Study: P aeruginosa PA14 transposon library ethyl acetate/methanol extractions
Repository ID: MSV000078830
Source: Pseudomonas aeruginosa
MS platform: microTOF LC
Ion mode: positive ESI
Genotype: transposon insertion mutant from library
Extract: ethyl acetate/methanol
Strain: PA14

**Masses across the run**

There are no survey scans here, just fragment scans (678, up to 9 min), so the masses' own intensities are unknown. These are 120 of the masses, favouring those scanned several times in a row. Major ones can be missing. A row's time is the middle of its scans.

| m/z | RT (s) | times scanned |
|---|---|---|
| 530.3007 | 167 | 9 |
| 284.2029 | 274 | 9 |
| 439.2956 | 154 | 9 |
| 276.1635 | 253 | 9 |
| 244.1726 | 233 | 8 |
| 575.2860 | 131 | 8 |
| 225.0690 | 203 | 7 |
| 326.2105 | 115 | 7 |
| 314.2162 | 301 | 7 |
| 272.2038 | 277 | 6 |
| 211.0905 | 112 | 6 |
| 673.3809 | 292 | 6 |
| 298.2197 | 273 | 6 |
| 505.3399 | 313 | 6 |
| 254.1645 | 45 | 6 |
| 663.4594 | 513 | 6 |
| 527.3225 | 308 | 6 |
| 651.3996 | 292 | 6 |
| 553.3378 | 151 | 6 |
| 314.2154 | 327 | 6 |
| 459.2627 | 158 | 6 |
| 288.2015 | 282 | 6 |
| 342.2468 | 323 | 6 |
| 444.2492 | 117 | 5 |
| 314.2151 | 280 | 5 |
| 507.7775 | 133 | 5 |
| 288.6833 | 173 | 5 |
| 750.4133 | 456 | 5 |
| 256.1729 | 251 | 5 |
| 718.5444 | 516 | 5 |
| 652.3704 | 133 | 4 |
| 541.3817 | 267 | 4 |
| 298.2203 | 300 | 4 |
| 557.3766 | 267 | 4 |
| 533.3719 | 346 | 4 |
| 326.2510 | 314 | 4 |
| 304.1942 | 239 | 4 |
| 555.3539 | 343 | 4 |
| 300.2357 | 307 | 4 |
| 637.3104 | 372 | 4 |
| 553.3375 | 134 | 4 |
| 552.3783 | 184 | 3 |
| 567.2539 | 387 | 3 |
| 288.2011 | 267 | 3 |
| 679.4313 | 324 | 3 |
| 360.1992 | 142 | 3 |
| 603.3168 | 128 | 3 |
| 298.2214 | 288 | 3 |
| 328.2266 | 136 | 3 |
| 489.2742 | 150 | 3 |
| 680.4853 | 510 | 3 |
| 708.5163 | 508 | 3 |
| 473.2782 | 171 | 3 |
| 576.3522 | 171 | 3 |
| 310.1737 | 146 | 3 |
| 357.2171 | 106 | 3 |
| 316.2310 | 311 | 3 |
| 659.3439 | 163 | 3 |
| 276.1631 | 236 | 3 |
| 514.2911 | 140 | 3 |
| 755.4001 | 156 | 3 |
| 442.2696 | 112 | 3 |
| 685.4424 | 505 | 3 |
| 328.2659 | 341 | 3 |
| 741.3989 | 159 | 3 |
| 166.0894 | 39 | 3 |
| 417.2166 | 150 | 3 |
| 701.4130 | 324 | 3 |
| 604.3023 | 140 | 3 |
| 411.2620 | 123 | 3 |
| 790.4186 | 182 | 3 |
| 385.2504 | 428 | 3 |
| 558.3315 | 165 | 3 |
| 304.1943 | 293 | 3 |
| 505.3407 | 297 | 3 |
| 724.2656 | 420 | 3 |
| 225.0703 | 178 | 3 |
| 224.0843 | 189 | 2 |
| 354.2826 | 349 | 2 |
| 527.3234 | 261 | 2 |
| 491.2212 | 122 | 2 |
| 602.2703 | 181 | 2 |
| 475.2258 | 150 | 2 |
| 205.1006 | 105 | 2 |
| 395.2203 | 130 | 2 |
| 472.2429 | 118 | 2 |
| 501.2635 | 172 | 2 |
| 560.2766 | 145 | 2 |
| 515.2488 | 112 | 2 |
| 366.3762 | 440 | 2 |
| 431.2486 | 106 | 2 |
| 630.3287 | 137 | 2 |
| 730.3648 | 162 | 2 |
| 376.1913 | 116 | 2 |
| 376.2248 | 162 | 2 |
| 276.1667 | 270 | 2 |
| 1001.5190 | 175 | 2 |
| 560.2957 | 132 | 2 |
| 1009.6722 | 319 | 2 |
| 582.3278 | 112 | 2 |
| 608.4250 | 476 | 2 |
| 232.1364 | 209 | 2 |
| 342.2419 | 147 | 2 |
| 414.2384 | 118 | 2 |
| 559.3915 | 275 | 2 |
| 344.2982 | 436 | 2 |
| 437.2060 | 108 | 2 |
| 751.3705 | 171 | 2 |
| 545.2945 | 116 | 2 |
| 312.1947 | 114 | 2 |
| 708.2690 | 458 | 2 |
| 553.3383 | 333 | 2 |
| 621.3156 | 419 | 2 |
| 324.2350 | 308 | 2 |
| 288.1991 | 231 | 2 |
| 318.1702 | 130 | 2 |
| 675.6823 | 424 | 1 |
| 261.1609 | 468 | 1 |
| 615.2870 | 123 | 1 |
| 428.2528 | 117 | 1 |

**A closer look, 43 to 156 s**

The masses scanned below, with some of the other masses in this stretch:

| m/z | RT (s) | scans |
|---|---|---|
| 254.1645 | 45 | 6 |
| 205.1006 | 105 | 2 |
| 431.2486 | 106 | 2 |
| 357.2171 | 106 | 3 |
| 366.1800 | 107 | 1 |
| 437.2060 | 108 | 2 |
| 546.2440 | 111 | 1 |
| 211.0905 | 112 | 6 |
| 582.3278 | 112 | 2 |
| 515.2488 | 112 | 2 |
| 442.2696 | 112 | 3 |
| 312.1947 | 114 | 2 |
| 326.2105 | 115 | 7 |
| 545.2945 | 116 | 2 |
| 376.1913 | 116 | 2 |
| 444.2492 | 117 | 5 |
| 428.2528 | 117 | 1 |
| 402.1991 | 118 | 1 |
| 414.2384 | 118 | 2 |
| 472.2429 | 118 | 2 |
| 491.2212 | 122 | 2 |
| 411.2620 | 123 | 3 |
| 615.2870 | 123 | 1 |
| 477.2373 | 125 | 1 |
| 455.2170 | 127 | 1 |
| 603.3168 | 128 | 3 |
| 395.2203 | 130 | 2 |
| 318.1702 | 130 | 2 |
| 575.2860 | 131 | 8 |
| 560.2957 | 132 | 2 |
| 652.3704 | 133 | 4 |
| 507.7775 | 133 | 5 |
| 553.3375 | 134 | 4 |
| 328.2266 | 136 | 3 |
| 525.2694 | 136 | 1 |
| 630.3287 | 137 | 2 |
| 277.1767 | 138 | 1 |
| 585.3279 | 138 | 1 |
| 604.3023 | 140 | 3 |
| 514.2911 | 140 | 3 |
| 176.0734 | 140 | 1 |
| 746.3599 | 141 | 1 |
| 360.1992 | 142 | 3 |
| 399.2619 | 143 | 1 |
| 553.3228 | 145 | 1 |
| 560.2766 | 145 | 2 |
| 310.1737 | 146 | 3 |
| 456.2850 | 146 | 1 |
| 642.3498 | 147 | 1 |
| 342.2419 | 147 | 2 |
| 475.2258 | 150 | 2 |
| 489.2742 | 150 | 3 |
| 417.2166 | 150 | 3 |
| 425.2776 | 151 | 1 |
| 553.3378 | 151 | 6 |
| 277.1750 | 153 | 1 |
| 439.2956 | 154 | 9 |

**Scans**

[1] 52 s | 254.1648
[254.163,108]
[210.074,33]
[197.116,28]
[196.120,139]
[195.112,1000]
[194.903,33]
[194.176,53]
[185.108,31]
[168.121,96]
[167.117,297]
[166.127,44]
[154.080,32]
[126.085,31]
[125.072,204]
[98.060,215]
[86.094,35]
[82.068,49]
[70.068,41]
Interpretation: [M+H]+ of C11H19N5O2; a weak lead is Verpacamide A, NC(N)=NCCCC1NC(=O)C2CCCN2C1=O or something close to it. Likely class: Carboxylic acids and derivatives.
Peaks:
  98.060 = C5H8NO+
  125.072 = C6H9N2O+
  195.112 = C10H15N2O2+ (CH5N3 lost)
  196.120 = C8H14N5O+ (C3H6O lost)
  254.163 = precursor

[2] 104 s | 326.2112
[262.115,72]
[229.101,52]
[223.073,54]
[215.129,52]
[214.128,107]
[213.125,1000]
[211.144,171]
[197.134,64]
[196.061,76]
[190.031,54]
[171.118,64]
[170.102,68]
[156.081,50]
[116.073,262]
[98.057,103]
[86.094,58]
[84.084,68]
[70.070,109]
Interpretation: C16H28N3O4+; most likely C16H27N3O4 as [M+H]+. No structure assigned. A better scan would help confirm this.
Possible structures for C16H27N3O4 [M+H]+ (probability):
  0.28 Ile-Pro-Pro, CCC(C)C(N)C(=O)N1CCCC1C(=O)N1CCCC1C(=O)O
  0.24 Leu-Pro-Pro, CC(C)CC(N)C(=O)N1CCCC1C(=O)N1CCCC1C(=O)O
  0.48 something else
Peaks:
  156.081 = C11H10N+
  171.118 = C13H15+
  196.061 = C9H10NO4+
  197.134 = C15H17+
  211.144 = C11H19N2O2+

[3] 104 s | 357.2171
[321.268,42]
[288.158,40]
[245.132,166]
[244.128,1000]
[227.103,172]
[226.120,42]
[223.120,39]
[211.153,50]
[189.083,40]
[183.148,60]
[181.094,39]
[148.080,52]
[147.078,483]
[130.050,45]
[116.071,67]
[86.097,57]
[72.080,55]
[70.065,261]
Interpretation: [M+H]+ of C16H28N4O5; a weak lead is Ile-Pro-Gln, CCC(C)C(N)C(=O)N1CCCC1C(=O)NC(CCC(N)=O)C(=O)O or something close to it.
Possible structures for C16H28N4O5 [M+H]+ (probability):
  0.38 Ile-Pro-Gln, CCC(C)C(N)C(=O)N1CCCC1C(=O)NC(CCC(N)=O)C(=O)O
  0.20 Leu-Pro-Gln, CC(C)CC(N)C(=O)N1CCCC1C(=O)NC(CCC(N)=O)C(=O)O
  0.42 something else
Peaks:
  70.065 = C4H8N+
  72.080 = C4H10N+
  86.097 = C5H12N+
  116.071 = C5H10NO2+
  130.050 = C5H8NO3+
  147.078 = C5H11N2O3+
  183.148 = C10H19N2O+
  227.103 = C10H15N2O4+
  244.128 = C10H18N3O4+

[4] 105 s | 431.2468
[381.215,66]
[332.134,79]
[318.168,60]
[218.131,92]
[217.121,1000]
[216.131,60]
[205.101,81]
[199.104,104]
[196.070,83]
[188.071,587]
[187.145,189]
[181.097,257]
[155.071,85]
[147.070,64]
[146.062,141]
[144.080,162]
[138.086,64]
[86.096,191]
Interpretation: C19H35N4O7+; most likely C19H34N4O7 as [M+H]+. No structure assigned. A better scan would help confirm this.
Peaks:
  86.096 = C5H12N+
  138.086 = C3H12N3O3+
  144.080 = C10H10N+
  146.062 = C9H8NO+
  155.071 = C8H11O3+
  181.097 = C9H13N2O2+
  187.145 = C9H19N2O2+
  188.071 = C11H10NO2+
  196.070 = C8H10N3O3+
  199.104 = C4H15N4O5+
  205.101 = C16H13+
  381.215 = C18H29N4O5+

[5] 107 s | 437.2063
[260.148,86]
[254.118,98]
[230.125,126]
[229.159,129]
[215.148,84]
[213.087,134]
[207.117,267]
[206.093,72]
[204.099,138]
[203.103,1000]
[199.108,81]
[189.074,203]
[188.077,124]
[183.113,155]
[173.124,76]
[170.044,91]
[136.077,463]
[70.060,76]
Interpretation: C20H29N4O7+; most likely C20H28N4O7 as [M+H]+. No structure assigned. A better scan would help confirm this.
Possible structures for C20H28N4O7 [M+H]+ (probability):
  0.17 CC(N)C(=O)NC(Cc1ccc(O)cc1)C(=O)N1CCCC1C(=O)NC(CO)C(=O)O (in silico)
  0.83 something else
Peaks:
  136.077 = C8H10NO+
  170.044 = C7H8NO4+
  183.113 = C9H15N2O2+
  199.108 = C9H15N2O3+
  203.103 = C8H15N2O4+
  206.093 = C10H12N3O2+
  207.117 = C16H15+
  213.087 = C9H13N2O4+
  215.148 = C9H19N4O2+
  229.159 = C16H21O+
  254.118 = C16H16NO2+
  260.148 = C12H22NO5+

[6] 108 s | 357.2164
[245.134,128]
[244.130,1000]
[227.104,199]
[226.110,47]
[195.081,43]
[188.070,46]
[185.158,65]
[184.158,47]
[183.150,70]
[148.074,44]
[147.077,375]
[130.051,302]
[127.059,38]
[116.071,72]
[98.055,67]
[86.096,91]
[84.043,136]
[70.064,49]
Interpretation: [M+H]+ of C16H28N4O5; a weak lead is Ile-Pro-Gln, CCC(C)C(N)C(=O)N1CCCC1C(=O)NC(CCC(N)=O)C(=O)O or something close to it.
Possible structures for C16H28N4O5 [M+H]+ (probability):
  0.38 Ile-Pro-Gln, CCC(C)C(N)C(=O)N1CCCC1C(=O)NC(CCC(N)=O)C(=O)O
  0.20 Leu-Pro-Gln, CC(C)CC(N)C(=O)N1CCCC1C(=O)NC(CCC(N)=O)C(=O)O
  0.42 something else
Peaks:
  70.064 = C4H8N+
  86.096 = C5H12N+
  116.071 = C5H10NO2+
  130.051 = C5H8NO3+
  147.077 = C5H11N2O3+
  183.150 = C10H19N2O+
  188.070 = C11H10NO2+
  195.081 = C14H11O+

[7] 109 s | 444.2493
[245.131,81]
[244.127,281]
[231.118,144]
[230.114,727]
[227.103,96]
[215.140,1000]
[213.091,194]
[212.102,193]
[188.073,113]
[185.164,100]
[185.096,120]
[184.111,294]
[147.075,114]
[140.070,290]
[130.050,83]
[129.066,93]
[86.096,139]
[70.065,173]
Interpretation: C19H34N5O7+; most likely C19H33N5O7 as [M+H]+. No structure assigned.
Possible structures for C19H33N5O7 [M+H]+ (probability):
  0.14 CC(C)C(NC(=O)C1CCCN1C(=O)C(NC(=O)C(N)CCC(N)=O)C(C)O)C(=O)O (in silico)
  0.03 CC(C)C(NC(=O)C1CCCN1C(=O)C(CCC(N)=O)NC(=O)C(N)C(C)O)C(=O)O (in silico)
  0.83 something else
Peaks:
  70.065 = C4H8N+
  86.096 = C5H12N+
  129.066 = C5H9N2O2+
  130.050 = C5H8NO3+
  140.070 = C7H10NO2+
  147.075 = C5H11N2O3+
  184.111 = C13H14N+
  185.096 = C13H13O+
  185.164 = C10H21N2O+
  212.102 = C9H14N3O3+
  213.091 = C14H13O2+
  215.140 = C10H19N2O3+
  227.103 = C10H15N2O4+
  230.114 = C9H16N3O4+

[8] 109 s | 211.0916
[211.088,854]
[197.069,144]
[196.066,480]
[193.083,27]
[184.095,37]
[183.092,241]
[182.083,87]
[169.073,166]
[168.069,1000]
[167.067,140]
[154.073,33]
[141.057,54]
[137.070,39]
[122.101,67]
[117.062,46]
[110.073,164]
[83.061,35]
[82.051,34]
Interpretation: Tentative composition C10H15N2OS+. Another ion of the same compound would help confirm this. Some main peaks are unassigned, so the spectrum may be mixed.

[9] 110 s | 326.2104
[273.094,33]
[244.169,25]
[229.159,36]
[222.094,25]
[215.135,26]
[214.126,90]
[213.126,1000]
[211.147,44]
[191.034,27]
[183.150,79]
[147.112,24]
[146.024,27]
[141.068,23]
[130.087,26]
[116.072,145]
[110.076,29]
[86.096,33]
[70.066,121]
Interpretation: C16H28N3O4+; most likely C16H27N3O4 as [M+H]+. No structure assigned. A better scan would help confirm this.
Possible structures for C16H27N3O4 [M+H]+ (probability):
  0.25 Ile-Pro-Pro, CCC(C)C(N)C(=O)N1CCCC1C(=O)N1CCCC1C(=O)O
  0.25 Leu-Pro-Pro, CC(C)CC(N)C(=O)N1CCCC1C(=O)N1CCCC1C(=O)O
  0.50 something else
Peaks:
  70.066 = C4H8N+
  116.072 = C5H10NO2+
  183.150 = C10H19N2O+
  213.126 = C15H17O+

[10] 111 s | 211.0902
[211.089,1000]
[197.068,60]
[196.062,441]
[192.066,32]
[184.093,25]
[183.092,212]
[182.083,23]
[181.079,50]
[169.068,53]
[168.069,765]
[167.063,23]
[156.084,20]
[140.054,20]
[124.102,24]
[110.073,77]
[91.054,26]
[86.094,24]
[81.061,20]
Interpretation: [M+H]+ of C13H10N2O, probably Pyocyanin, C[n+]1c2ccccc2nc2c([O-])cccc21. Likely class: Diazanaphthalenes.
Possible structures for C13H10N2O [M+H]+ (probability):
  0.88 Pyocyanin, C[n+]1c2ccccc2nc2c([O-])cccc21
  0.12 something else
Peaks:
  183.092 = C12H11N2+ (CO lost)
  211.089 = precursor

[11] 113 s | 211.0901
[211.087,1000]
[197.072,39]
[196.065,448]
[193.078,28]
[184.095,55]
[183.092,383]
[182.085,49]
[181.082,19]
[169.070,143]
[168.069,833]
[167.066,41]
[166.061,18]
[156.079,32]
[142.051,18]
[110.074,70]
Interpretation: [M+H]+ of C13H10N2O, probably Pyocyanin, C[n+]1c2ccccc2nc2c([O-])cccc21. Likely class: Diazanaphthalenes.
Possible structures for C13H10N2O [M+H]+ (probability):
  0.89 Pyocyanin, C[n+]1c2ccccc2nc2c([O-])cccc21
  0.11 something else
Peaks:
  183.092 = C12H11N2+ (CO lost)
  197.072 = C12H9N2O+ (CH2 lost)
  211.087 = precursor

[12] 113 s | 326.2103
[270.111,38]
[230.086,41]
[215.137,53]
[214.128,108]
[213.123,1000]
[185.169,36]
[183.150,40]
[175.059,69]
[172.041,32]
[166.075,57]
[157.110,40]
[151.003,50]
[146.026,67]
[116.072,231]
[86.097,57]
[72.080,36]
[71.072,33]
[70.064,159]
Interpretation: [M+H]+ of C16H27N3O4; a weak lead is Ile-Pro-Pro, CCC(C)C(N)C(=O)N1CCCC1C(=O)N1CCCC1C(=O)O or something close to it. Likely class: Polypeptides.
Possible structures for C16H27N3O4 [M+H]+ (probability):
  0.32 Ile-Pro-Pro, CCC(C)C(N)C(=O)N1CCCC1C(=O)N1CCCC1C(=O)O
  0.26 Leu-Pro-Pro, CC(C)CC(N)C(=O)N1CCCC1C(=O)N1CCCC1C(=O)O
  0.42 something else
Peaks:
  70.064 = C4H8N+
  86.097 = C5H12N+
  116.072 = C5H10NO2+
  183.150 = C10H19N2O+
  213.123 = C10H17N2O3+
  215.137 = C10H19N2O3+

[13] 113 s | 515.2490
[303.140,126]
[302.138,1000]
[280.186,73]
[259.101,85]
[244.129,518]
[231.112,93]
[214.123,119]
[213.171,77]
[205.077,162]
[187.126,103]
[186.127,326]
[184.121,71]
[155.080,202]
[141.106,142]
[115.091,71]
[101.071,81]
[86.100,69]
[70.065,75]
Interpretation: Tentative composition C27H36FN4O3S+.
Possible structures for C27H35FN4O3S [M+H]+ (probability):
  0.21 Cc1ncsc1-c1ccc(CNC(=O)C2CCCN2C(=O)C(NCC(=O)C2(F)CC2)C(C)(C)C)cc1
  0.79 something else
Peaks:
  70.065 = C4H8N+
  101.071 = C4H9N2O+
  115.091 = C7H12F+
  141.106 = C9H14F+
  155.080 = C7H11N2O2+
  213.171 = C10H21N4O+
  244.129 = C11H19FN3S+
  302.138 = C18H21FNS+

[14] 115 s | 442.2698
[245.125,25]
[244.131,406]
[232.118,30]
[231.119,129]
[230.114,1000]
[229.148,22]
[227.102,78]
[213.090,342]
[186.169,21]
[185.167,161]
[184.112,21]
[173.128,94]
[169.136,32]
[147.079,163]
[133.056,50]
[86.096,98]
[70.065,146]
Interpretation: C20H36N5O6+; most likely C20H35N5O6 as [M+H]+. No structure assigned.
Possible structures for C20H35N5O6 [M+H]+ (probability):
  0.06 CCC(C)C(N)C(=O)NC(C(=O)N1CCCC1C(=O)NC(CC(N)=O)C(=O)O)C(C)C (in silico)
  0.04 CC(C)CC(N)C(=O)NC(C(=O)N1CCCC1C(=O)NC(CC(N)=O)C(=O)O)C(C)C (in silico)
  0.90 something else
Peaks:
  70.065 = C4H8N+
  86.096 = C5H12N+
  173.128 = C8H17N2O2+
  213.090 = C14H13O2+
  227.102 = C10H15N2O4+
  230.114 = C9H16N3O4+
  244.131 = C10H18N3O4+

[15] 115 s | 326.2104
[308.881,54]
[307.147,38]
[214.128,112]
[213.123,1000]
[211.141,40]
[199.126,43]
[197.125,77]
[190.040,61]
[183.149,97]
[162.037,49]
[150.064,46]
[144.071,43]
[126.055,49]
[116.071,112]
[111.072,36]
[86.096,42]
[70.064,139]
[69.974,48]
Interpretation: [M+H]+ of C16H27N3O4; a weak lead is Ile-Pro-Pro, CCC(C)C(N)C(=O)N1CCCC1C(=O)N1CCCC1C(=O)O or something close to it. Likely class: Polypeptides.
Possible structures for C16H27N3O4 [M+H]+ (probability):
  0.34 Ile-Pro-Pro, CCC(C)C(N)C(=O)N1CCCC1C(=O)N1CCCC1C(=O)O
  0.30 Leu-Pro-Pro, CC(C)CC(N)C(=O)N1CCCC1C(=O)N1CCCC1C(=O)O
  0.36 something else
Peaks:
  70.064 = C4H8N+
  86.096 = C5H12N+
  116.071 = C5H10NO2+
  126.055 = C6H8NO2+
  183.149 = C10H19N2O+
  213.123 = C10H17N2O3+

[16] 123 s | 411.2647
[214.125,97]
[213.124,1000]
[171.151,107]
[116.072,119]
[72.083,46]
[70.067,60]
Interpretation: [M+H]+ of C20H34N4O5; probably CC(C)C(N)C(=O)NC(C(=O)N1CCCC1C(=O)N1CCCC1C(=O)O)C(C)C or a near isomer. Likely class: Polypeptides.
Peaks:
  70.067 = C4H8N+
  116.072 = C5H10NO2+
  213.124 = C10H17N2O3+

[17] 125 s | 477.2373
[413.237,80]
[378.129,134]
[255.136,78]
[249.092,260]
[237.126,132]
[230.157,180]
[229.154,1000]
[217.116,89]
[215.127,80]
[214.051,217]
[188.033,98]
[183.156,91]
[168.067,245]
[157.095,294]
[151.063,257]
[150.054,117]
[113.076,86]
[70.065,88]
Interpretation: C20H37N4O7S+; most likely C20H36N4O7S as [M+H]+. No structure assigned. A better scan would help confirm this.
Possible structures for C20H36N4O7S [M+H]+ (probability):
  0.07 CCC(C)C(NC(=O)C1CCCN1C(=O)C(CCS(C)=O)NC(=O)C(N)C(C)O)C(=O)O (in silico)
  0.03 CC(C)CC(NC(=O)C1CCCN1C(=O)C(CCS(C)=O)NC(=O)C(N)C(C)O)C(=O)O (in silico)
  0.90 something else
Peaks:
  70.065 = C4H8N+
  150.054 = C8H8NO2+
  157.095 = C7H13N2O2+
  217.116 = C9H17N2O4+
  229.154 = C11H21N2O3+
  378.129 = C14H24N3O7S+ (C6H13N lost)
  413.237 = C19H33N4O6+ (CH4OS lost)

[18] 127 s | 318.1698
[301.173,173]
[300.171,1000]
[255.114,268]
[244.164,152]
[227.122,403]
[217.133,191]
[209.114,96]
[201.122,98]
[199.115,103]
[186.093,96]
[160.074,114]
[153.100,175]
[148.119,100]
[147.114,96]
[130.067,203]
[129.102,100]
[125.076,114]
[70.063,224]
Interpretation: Tentative composition C18H24NO4+. A better scan would help confirm this. Some main peaks are unassigned, so the spectrum may be mixed.

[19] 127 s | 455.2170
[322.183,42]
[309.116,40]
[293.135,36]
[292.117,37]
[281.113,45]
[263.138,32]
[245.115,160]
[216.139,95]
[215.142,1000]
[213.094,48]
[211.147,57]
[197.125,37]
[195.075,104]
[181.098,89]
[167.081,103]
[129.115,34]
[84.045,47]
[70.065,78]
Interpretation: C20H31N4O8+; most likely C20H30N4O8 as [M+H]+. No structure assigned. A better scan would help confirm this.
Possible structures for C20H30N4O8 [M+H]+ (probability):
  0.13 CC(C)C(NC(=O)C1CCCN1C(=O)C(CCC(=O)O)NC(=O)C1CCC(=O)N1)C(=O)O (in silico)
  0.87 something else
Peaks:
  70.065 = C4H8N+
  84.045 = C4H6NO+
  167.081 = C8H11N2O2+
  181.098 = C9H13N2O2+
  195.075 = C9H11N2O3+
  211.147 = C16H19+
  216.139 = C14H18NO+
  281.113 = C13H17N2O5+
  322.183 = C14H28NO7+

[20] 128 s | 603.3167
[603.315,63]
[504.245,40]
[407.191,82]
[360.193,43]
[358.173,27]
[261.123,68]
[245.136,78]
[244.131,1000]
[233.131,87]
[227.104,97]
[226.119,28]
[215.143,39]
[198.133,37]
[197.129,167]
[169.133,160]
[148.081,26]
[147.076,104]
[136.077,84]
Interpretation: [M+H]+ of C29H42N6O8; probably CC(C)C(N)C(=O)N1CCCC1C(=O)NC(Cc1ccc(O)cc1)C(=O)N1CCCC1C(=O)NC(CCC(N)=O)C(=O)O or a near isomer. Likely class: Polypeptides.
Peaks:
  136.077 = C8H10NO+
  147.076 = C5H11N2O3+
  169.133 = C9H17N2O+
  197.129 = C10H17N2O2+
  233.131 = C18H17+
  261.123 = C14H17N2O3+
  603.315 = precursor

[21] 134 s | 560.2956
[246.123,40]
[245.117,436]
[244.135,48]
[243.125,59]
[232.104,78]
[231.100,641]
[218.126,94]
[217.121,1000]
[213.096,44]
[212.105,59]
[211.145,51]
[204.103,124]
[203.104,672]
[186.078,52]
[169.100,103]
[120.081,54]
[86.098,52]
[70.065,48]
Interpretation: C24H42N5O10+; most likely C24H41N5O10 as [M+H]+. No structure assigned. Likely class: Polypeptides. A better scan would help confirm this.
Possible structures for C24H41N5O10 [M+H]+ (probability):
  0.11 CCC(C)C(NC(=O)C(CCC(=O)O)NC(=O)C(N)C(C)O)C(=O)N1CCCC1C(=O)NC(C(=O)O)C(C)O (in silico)
  0.07 CC(C)CC(NC(=O)C(CCC(=O)O)NC(=O)C(N)C(C)O)C(=O)N1CCCC1C(=O)NC(C(=O)O)C(C)O (in silico)
  0.82 something else
Peaks:
  70.065 = C4H8N+
  86.098 = C5H12N+
  120.081 = C8H10N+
  169.100 = C13H13+
  204.103 = C12H14NO2+
  211.145 = C11H19N2O2+
  244.135 = C15H18NO2+
  245.117 = C15H17O3+

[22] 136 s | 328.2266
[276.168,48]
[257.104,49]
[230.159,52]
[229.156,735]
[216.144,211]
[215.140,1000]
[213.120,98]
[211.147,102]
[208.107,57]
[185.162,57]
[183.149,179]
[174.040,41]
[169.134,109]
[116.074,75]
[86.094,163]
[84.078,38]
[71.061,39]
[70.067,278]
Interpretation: Tentative composition C16H30N3O4+. A better scan would help confirm this.
Possible structures for C16H29N3O4 [M+H]+ (probability):
  0.15 Ile-Pro-Val, CCC(C)C(N)C(=O)N1CCCC1C(=O)NC(C(=O)O)C(C)C
  0.05 Leu-Pro-Val, CC(C)CC(N)C(=O)N1CCCC1C(=O)NC(C(=O)O)C(C)C
  0.04 CCC(C)C(NC(=O)C1CCCN1C(=O)C(N)C(C)C)C(=O)O
  0.76 something else
Peaks:
  70.067 = C4H8N+
  169.134 = C9H17N2O+
  183.149 = C10H19N2O+
  215.140 = C10H19N2O3+
  229.156 = C11H21N2O3+ (C5H9NO lost)
  276.168 = C15H22N3O2+

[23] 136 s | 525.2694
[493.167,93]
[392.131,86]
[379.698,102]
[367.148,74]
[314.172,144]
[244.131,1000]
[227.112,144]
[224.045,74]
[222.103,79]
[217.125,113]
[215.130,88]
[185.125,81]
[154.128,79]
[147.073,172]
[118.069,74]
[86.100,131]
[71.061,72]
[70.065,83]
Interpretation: C23H37N6O8+; most likely C23H36N6O8 as [M+H]+. No structure assigned. Likely class: Polypeptides. A better scan would help confirm this.
Peaks:
  70.065 = C4H8N+
  71.061 = C3H7N2+
  222.103 = C14H12N3+
  367.148 = C17H23N2O7+
  392.131 = C19H22NO8+

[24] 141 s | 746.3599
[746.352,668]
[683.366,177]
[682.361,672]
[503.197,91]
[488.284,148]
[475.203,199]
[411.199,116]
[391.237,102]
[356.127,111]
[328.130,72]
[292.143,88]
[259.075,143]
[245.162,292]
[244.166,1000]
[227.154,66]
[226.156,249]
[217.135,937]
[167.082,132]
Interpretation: Tentative composition C35H52N7O9S+. A better scan would help confirm this.
Possible structures for C35H51N7O9S [M+H]+ (probability):
  0.10 CS(=O)CCC(NC(=O)C1CCC(=O)N1)C(=O)N1CCCC1C(=O)NC(Cc1ccccc1)C(=O)N1CCCC1C(=O)NC(CCCCN)C(=O)O (in silico)
  0.90 something else
Peaks:
  167.082 = C8H11N2O2+
  226.156 = C11H20N3O2+
  227.154 = C15H19N2+
  244.166 = C11H22N3O3+
  746.352 = precursor

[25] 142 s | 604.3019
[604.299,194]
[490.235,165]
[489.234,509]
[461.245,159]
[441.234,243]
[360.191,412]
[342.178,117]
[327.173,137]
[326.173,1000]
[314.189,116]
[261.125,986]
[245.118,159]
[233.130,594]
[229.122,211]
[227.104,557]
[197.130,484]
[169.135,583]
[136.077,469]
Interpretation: C29H42N5O9+; most likely C29H41N5O9 as [M+H]+. No structure assigned. A better scan would help confirm this.
Possible structures for C29H41N5O9 [M+H]+ (probability):
  0.33 beta-casochemotide-1, CC(C)C(NC(=O)C1CCCN1C(=O)C(N)Cc1ccc(O)cc1)C(=O)NC(CCC(=O)O)C(=O)N1CCCC1C(=O)O
  0.67 something else
Peaks:
  136.077 = C8H10NO+
  169.135 = C9H17N2O+
  197.130 = C10H17N2O2+
  229.122 = C15H17O2+
  245.118 = C15H17O3+
  489.234 = C24H33N4O7+
  604.299 = precursor

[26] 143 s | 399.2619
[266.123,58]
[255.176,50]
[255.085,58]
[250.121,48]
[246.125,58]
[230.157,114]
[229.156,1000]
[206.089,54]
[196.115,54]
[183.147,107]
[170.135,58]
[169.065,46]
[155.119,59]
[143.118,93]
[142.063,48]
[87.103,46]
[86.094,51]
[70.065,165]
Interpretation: Tentative composition C19H35N4O5+.
Possible structures for C19H34N4O5 [M+H]+ (probability):
  0.15 CCC(C)C(NC(=O)C1CCCN1C(=O)C(NC(=O)C(C)N)C(C)C)C(=O)O
  0.85 something else
Peaks:
  70.065 = C4H8N+
  143.118 = C7H15N2O+
  155.119 = C8H15N2O+
  169.065 = C12H9O+
  229.156 = C11H21N2O3+

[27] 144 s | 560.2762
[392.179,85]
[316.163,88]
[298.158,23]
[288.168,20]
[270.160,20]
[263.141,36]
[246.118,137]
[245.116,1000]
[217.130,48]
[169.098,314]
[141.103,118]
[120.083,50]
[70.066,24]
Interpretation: [M+H]+ of C27H37N5O8; probably CC(N)C(=O)N1CCCC1C(=O)NC(Cc1ccccc1)C(=O)N1CCCC1C(=O)NC(CCC(=O)O)C(=O)O or a near isomer. Likely class: Polypeptides.
Peaks:
  141.103 = C7H13N2O+
  169.098 = C8H13N2O2+
  217.130 = C8H17N4O3+

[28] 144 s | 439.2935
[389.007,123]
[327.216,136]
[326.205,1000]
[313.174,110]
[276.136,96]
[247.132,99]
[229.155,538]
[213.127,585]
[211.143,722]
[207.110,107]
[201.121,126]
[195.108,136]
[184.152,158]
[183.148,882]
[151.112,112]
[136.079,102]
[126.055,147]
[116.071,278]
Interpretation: C22H39N4O5+; most likely C22H38N4O5 as [M+H]+. No structure assigned. Likely class: Polypeptides. A better scan would help confirm this.
Possible structures for C22H38N4O5 [M+H]+ (probability):
  0.06 CCC(C)C(N)C(=O)N1CCCC1C(=O)NC(CC(C)C)C(=O)N1CCCC1C(=O)O (in silico)
  0.06 CC(C)CC(N)C(=O)N1CCCC1C(=O)NC(CC(C)C)C(=O)N1CCCC1C(=O)O (in silico)
  0.04 CCC(C)C(NC(=O)C1CCCN1C(=O)C(N)CC(C)C)C(=O)N1CCCC1C(=O)O (in silico)
  0.84 something else
Peaks:
  116.071 = C5H10NO2+
  126.055 = C6H8NO2+
  151.112 = C10H15O+
  183.148 = C10H19N2O+
  195.108 = C5H15N4O4+
  207.110 = C6H15N4O4+
  211.143 = C11H19N2O2+
  213.127 = C15H17O+
  229.155 = C11H21N2O3+
  247.132 = C15H19O3+
  313.174 = C15H25N2O5+
  326.205 = C16H28N3O4+

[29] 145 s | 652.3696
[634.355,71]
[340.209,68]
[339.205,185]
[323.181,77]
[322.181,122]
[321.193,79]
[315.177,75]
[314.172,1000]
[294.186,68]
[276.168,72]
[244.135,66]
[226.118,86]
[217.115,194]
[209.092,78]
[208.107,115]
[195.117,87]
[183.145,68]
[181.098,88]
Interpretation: C30H50N7O9+; most likely C30H49N7O9 as [M+H]+. No structure assigned. Likely class: Polypeptides.
Possible structures for C30H49N7O9 [M+H]+ (probability):
  0.13 CC(C)CC(NC(=O)C1CCCN1C(=O)C(N)CCC(N)=O)C(=O)N1CCCC1C(=O)N1CCCC1C(=O)NC(C(=O)O)C(C)O (in silico)
  0.87 something else
Peaks:
  181.098 = C9H13N2O2+
  195.117 = C15H15+
  208.107 = C10H14N3O2+
  209.092 = C10H13N2O3+
  226.118 = C10H16N3O3+
  634.355 = C30H48N7O8+ (H2O lost)

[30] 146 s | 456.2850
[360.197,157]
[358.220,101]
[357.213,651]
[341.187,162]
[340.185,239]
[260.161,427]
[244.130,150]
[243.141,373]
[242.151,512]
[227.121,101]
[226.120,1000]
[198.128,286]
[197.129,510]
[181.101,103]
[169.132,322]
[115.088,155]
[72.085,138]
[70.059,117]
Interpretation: C21H38N5O6+; most likely C21H37N5O6 as [M+H]+. No structure assigned. A better scan would help confirm this.
Possible structures for C21H37N5O6 [M+H]+ (probability):
  0.06 CC(C)CC(NC(=O)C(CCC(N)=O)NC(=O)C1CCCN1C(=O)C(N)C(C)C)C(=O)O (in silico)
  0.04 CCC(C)C(NC(=O)C(CCC(N)=O)NC(=O)C1CCCN1C(=O)C(N)C(C)C)C(=O)O (in silico)
  0.90 something else
Peaks:
  115.088 = C5H11N2O+
  181.101 = C14H13+
  197.129 = C10H17N2O2+
  198.128 = C14H16N+
  226.120 = C10H16N3O3+
  242.151 = C11H20N3O3+
  244.130 = C10H18N3O4+
  260.161 = C11H22N3O4+
  340.185 = C16H26N3O5+
  341.187 = C20H25N2O3+
  357.213 = C16H29N4O5+ (C5H9NO lost)

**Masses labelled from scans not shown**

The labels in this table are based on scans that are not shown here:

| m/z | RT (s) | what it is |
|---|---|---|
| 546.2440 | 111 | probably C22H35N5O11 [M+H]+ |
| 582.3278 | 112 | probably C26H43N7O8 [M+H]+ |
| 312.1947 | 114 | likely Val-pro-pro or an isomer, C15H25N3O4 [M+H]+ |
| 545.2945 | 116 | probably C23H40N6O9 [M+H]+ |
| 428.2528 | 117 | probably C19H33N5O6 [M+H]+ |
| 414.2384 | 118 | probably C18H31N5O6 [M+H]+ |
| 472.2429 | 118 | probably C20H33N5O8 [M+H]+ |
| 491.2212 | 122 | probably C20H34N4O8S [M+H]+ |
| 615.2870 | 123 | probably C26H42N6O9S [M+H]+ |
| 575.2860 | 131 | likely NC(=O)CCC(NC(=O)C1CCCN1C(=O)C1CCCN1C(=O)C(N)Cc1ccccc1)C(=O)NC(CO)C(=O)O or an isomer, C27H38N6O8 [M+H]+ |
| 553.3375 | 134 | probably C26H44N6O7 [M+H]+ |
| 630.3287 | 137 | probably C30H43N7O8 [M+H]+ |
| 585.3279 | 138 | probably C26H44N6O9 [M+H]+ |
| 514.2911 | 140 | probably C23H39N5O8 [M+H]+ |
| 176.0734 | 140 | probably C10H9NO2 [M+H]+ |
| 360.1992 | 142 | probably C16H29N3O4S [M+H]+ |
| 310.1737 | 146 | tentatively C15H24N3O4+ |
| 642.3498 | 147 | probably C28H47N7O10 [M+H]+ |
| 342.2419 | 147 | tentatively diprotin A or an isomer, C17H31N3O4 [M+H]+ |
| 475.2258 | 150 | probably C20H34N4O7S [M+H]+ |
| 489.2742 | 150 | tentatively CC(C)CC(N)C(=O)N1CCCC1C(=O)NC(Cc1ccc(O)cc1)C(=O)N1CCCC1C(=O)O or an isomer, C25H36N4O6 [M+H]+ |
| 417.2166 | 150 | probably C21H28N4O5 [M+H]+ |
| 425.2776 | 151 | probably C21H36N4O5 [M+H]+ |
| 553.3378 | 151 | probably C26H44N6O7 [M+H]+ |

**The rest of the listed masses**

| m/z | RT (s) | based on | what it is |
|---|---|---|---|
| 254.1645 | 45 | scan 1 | tentatively Verpacamide A or an isomer, C11H19N5O2 [M+H]+ |
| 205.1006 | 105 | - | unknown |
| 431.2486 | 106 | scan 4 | probably C19H34N4O7 [M+H]+ |
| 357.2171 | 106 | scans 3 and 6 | tentatively Ile-Pro-Gln or an isomer, C16H28N4O5 [M+H]+ |
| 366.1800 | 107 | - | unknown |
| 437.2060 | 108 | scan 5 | probably C20H28N4O7 [M+H]+ |
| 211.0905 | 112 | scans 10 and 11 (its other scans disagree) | likely Pyocyanin, C13H10N2O [M+H]+ |
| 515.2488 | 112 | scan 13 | tentatively C27H36FN4O3S+ |
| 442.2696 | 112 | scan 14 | probably C20H35N5O6 [M+H]+ |
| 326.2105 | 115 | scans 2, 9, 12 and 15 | tentatively Ile-Pro-Pro or an isomer, C16H27N3O4 [M+H]+ |
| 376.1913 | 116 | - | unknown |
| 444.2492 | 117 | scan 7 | probably C19H33N5O7 [M+H]+ |
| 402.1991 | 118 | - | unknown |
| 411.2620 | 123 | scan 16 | likely CC(C)C(N)C(=O)NC(C(=O)N1CCCC1C(=O)N1CCCC1C(=O)O)C(C)C or an isomer, C20H34N4O5 [M+H]+ |
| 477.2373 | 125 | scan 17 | probably C20H36N4O7S [M+H]+ |
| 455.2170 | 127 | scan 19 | probably C20H30N4O8 [M+H]+ |
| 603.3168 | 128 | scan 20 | likely CC(C)C(N)C(=O)N1CCCC1C(=O)NC(Cc1ccc(O)cc1)C(=O)N1CCCC1C(=O)NC(CCC(N)=O)C(=O)O or an isomer, C29H42N6O8 [M+H]+ |
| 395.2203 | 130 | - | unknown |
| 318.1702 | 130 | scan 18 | tentatively C18H24NO4+ (the spectrum may be mixed) |
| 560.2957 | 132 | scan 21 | probably C24H41N5O10 [M+H]+ |
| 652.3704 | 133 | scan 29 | probably C30H49N7O9 [M+H]+ |
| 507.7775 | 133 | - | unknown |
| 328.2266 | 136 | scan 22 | tentatively C16H30N3O4+ |
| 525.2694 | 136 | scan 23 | probably C23H36N6O8 [M+H]+ |
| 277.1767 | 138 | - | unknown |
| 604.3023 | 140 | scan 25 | probably C29H41N5O9 [M+H]+ |
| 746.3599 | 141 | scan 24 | tentatively C35H52N7O9S+ |
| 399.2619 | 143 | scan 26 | tentatively C19H35N4O5+ |
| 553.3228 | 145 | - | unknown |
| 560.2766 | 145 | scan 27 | likely CC(N)C(=O)N1CCCC1C(=O)NC(Cc1ccccc1)C(=O)N1CCCC1C(=O)NC(CCC(=O)O)C(=O)O or an isomer, C27H37N5O8 [M+H]+ |
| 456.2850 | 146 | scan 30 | probably C21H37N5O6 [M+H]+ |
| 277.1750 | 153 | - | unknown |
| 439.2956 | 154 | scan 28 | probably C22H38N4O5 [M+H]+ |